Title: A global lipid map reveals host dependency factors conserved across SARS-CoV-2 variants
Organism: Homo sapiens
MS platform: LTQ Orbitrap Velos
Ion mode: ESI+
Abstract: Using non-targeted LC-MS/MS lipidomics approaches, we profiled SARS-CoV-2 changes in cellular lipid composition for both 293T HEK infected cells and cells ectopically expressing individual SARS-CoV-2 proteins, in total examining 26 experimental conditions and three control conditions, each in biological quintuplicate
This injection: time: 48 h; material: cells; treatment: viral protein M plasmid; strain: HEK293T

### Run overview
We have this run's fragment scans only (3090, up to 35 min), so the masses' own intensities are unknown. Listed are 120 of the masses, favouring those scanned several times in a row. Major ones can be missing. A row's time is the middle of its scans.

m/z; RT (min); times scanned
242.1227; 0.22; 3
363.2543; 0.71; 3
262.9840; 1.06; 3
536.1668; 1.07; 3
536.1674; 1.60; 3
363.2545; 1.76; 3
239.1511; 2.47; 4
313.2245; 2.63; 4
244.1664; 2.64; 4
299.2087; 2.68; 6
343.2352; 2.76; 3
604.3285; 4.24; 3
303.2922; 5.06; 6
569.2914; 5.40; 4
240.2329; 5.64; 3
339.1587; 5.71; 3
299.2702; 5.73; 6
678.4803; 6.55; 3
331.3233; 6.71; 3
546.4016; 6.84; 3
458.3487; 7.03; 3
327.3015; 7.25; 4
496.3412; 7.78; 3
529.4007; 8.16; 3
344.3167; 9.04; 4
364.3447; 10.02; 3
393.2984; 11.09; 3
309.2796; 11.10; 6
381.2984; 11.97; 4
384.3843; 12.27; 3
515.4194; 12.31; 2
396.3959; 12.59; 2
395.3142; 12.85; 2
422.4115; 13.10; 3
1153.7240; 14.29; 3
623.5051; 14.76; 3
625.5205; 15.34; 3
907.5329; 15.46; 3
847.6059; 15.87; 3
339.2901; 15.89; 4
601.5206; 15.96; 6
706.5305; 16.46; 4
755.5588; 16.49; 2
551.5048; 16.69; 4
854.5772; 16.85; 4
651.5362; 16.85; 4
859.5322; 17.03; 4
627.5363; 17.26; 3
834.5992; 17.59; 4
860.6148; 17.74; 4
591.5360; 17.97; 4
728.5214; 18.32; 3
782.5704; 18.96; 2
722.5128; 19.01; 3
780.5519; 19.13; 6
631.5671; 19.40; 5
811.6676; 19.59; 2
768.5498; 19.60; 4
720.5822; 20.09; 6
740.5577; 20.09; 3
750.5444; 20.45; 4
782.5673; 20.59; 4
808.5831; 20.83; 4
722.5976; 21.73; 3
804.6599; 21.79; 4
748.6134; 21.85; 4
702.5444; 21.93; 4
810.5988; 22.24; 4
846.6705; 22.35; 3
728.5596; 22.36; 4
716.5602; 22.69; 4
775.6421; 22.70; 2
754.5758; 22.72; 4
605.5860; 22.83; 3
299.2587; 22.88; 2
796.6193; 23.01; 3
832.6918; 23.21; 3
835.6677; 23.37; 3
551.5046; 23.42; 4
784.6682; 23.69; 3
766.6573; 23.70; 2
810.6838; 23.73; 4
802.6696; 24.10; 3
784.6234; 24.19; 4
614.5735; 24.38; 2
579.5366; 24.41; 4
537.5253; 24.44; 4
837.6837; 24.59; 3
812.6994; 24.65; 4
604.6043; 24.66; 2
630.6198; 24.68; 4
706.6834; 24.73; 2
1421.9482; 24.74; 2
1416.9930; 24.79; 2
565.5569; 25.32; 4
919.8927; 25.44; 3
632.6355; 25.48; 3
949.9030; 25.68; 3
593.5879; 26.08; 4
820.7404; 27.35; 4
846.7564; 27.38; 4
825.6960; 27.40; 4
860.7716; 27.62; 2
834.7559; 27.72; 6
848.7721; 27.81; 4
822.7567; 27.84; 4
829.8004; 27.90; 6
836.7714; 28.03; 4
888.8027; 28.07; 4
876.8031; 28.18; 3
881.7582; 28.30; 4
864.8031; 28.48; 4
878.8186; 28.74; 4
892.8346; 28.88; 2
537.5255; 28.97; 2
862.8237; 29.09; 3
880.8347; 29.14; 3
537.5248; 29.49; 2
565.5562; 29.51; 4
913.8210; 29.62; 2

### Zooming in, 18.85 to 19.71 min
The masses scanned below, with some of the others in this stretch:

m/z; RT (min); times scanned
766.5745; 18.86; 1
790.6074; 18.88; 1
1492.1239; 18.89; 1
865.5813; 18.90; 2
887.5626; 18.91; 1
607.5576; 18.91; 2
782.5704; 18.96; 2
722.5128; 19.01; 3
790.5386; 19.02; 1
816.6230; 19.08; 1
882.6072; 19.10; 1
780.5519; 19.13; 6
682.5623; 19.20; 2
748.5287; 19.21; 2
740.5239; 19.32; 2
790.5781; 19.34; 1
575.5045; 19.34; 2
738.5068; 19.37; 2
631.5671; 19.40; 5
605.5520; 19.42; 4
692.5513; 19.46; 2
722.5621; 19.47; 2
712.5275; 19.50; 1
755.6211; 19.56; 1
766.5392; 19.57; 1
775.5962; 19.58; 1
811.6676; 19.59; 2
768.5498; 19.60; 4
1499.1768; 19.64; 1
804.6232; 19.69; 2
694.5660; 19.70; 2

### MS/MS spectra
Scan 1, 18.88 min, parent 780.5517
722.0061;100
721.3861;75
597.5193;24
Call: Ion formula C42H80NNaO8P+; adduct and structure open. A better scan would help confirm this. Some main peaks are unassigned, so the spectrum may be mixed.

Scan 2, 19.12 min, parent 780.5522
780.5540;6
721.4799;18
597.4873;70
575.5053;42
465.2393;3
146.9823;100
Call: Precursor loses C3H9N to 721.4799. Ion C42H80NNaO8P+, likely [M+Na]+ of C42H80NO8P; structure open.

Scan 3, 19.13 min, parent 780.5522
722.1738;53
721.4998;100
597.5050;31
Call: Ion formula probably C42H80NNaO8P+.

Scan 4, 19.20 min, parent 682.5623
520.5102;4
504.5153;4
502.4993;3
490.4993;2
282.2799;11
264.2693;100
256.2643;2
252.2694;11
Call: Likely the lipid HexCer 34:1;O2 (C40H77NO8, [M+H-H2O]+).

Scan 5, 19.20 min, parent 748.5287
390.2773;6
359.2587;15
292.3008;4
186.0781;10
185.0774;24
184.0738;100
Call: Fragment formulas: 390.2773 C20H41NO4P+, 359.2587 C23H35O3+, 184.0738 C5H15NO4P+. Ion formula C43H75NO7P+; adduct and structure open.

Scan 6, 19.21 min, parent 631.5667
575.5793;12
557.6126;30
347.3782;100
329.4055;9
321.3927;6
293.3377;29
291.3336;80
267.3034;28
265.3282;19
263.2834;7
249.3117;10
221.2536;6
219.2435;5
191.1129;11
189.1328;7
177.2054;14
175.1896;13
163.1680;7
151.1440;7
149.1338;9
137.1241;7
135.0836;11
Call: Ion formula probably C41H75O4+. A better scan would help confirm this. Some main peaks are unassigned, so the spectrum may be mixed.

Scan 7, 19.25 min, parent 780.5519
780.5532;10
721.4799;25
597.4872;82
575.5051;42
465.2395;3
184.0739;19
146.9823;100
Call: Precursor loses C3H9N to 721.4799. Peaks explained: 575.5051 C37H67O4+, 146.9823 C2H5NaO4P+. Ion C42H80NNaO8P+, likely [M+Na]+ of C42H80NO8P; structure open.

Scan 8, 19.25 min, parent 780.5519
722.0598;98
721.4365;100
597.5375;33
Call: Ion formula C42H80NNaO8P+; adduct and structure open. A better scan would help confirm this. Some main peaks are unassigned, so the spectrum may be mixed.

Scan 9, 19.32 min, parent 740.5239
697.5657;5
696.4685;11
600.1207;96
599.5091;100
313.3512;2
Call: [M+H]+ of PE 36:4, C41H74NO8P (rule-based lipid annotation).

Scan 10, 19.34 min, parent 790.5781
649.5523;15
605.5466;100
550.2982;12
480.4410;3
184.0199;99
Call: Ion formula probably C46H81NO7P+. A better scan would help confirm this.

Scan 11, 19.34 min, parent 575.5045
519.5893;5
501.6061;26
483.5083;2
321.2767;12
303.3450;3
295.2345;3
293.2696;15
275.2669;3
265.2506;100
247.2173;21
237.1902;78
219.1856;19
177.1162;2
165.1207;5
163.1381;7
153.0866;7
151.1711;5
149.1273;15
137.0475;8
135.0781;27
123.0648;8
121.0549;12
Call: Ion formula probably C37H67O4+. A better scan would help confirm this. Some main peaks are unassigned, so the spectrum may be mixed.

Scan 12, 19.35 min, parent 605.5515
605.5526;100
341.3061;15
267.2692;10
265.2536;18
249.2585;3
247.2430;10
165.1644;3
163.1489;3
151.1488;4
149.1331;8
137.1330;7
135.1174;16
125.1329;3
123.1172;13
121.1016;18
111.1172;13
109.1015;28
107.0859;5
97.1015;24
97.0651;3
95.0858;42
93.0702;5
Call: Ion formula C39H73O4+; adduct and structure open.

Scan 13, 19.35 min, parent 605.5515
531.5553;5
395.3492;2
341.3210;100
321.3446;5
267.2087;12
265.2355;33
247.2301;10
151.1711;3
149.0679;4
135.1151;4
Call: Ion formula C39H73O4+; adduct and structure open. A better scan would help confirm this. Some main peaks are unassigned, so the spectrum may be mixed.

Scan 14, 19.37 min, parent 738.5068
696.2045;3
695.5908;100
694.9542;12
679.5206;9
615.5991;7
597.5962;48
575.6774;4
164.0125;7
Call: Ion formula C39H74NNaO8P+; adduct and structure open. A better scan would help confirm this. Some main peaks are unassigned, so the spectrum may be mixed.

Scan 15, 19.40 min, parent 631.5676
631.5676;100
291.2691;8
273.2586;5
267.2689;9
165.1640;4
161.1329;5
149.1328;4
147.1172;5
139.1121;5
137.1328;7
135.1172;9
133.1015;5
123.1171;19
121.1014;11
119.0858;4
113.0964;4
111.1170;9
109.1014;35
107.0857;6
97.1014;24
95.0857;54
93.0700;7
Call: Ion formula probably C41H75O4+.

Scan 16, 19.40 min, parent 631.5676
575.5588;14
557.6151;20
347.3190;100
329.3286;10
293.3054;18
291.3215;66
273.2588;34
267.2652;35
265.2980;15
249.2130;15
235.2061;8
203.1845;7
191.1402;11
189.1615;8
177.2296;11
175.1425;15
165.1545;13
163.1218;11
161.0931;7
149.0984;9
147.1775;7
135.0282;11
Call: Ion formula probably C41H75O4+. Some main peaks are unassigned, so the spectrum may be mixed.

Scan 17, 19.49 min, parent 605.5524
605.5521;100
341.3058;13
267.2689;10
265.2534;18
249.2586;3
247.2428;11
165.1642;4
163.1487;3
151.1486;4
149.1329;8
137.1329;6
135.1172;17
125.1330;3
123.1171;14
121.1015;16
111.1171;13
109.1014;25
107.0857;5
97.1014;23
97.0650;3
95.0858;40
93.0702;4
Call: Ion C39H73O4+, likely [M+H-H2O]+ of C39H74O5; structure open. Class: Glycerolipids.

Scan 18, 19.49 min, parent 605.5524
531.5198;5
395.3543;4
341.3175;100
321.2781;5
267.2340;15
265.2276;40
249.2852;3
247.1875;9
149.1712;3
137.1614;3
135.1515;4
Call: Ion formula C39H73O4+; adduct and structure open. A better scan would help confirm this. Some main peaks are unassigned, so the spectrum may be mixed.

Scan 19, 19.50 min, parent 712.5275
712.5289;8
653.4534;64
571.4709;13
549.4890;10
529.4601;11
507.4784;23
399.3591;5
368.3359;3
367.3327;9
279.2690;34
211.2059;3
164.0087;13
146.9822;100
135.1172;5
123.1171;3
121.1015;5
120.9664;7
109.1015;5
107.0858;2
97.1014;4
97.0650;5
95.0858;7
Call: Precursor loses C3H9N to 653.4534. Likely the lipid PC O-30:1 (C38H76NO7P, [M+Na]+).

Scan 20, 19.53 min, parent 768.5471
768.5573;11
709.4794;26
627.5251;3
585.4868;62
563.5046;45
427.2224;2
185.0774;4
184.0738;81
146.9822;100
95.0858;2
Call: Ion formula probably C43H77NO8P+. The selected precursor is its M+2 isotope peak.

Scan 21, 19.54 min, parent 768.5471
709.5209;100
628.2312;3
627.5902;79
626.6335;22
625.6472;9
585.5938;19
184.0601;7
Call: Ion formula probably C43H77NO8P+. The selected precursor is its M+2 isotope peak.

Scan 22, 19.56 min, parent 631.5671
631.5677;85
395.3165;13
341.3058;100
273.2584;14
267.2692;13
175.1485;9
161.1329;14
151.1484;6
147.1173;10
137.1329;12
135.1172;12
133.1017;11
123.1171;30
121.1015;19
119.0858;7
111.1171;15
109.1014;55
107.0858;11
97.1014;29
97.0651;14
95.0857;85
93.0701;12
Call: Ion C41H75O4+, likely [M+H-H2O]+ of C41H76O5; structure open.

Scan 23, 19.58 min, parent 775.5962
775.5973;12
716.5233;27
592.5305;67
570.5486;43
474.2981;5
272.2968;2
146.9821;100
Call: Precursor loses C3H9N to 716.5233. Ion formula probably C42H84N2O8P+. A better scan would help confirm this.

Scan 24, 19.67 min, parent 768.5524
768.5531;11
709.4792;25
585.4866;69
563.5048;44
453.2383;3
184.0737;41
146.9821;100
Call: Precursor loses C3H9N to 709.4792. Peaks explained: 709.4792 C38H71NaO8P+, 146.9821 C2H5NaO4P+. Ion C41H80NNaO8P+, likely [M+Na]+ of C41H80NO8P; structure open.

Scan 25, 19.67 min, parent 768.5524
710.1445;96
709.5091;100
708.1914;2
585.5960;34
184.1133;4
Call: Ion formula probably C41H80NNaO8P+. A better scan would help confirm this.

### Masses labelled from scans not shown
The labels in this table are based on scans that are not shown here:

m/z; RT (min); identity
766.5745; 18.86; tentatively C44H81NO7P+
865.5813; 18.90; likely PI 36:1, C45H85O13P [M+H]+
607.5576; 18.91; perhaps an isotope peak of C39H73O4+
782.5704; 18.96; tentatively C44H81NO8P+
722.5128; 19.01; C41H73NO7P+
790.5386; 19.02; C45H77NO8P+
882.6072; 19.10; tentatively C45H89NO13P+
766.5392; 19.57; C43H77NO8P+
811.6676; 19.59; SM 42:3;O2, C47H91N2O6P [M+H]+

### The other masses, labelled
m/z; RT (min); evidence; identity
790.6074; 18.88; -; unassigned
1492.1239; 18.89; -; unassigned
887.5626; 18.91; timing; probably [M+Na]+ of the molecule that gives 865.5813 (likely PI 36:1)
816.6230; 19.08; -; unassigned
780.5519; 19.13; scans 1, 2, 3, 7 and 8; probably C42H80NO8P [M+Na]+
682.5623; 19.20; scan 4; likely HexCer 34:1;O2, C40H77NO8 [M+H-H2O]+
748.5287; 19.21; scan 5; C43H75NO7P+
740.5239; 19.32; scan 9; PE 36:4, C41H74NO8P [M+H]+
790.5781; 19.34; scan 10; tentatively C46H81NO7P+
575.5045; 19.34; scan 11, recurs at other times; tentatively C37H67O4+ (the spectrum may be mixed) (perhaps background, or a peak's tail)
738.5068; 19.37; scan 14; probably C39H74NNaO8P+ (the spectrum may be mixed)
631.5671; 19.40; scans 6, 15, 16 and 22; probably C41H76O5 [M+H-H2O]+
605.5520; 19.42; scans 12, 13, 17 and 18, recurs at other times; probably C39H74O5 [M+H-H2O]+ (perhaps background, or a peak's tail)
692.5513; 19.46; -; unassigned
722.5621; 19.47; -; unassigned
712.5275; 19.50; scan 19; likely PC O-30:1, C38H76NO7P [M+Na]+
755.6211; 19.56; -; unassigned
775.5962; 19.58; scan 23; tentatively C42H84N2O8P+
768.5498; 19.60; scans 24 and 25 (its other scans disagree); probably C41H80NO8P [M+Na]+
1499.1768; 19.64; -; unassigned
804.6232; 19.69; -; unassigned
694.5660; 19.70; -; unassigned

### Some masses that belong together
- At 18.90 min, 2 masses probably come from one molecule, likely PI 36:1 (C45H85O13P): 865.5813 [M+H]+ and 887.5626 [M+Na]+.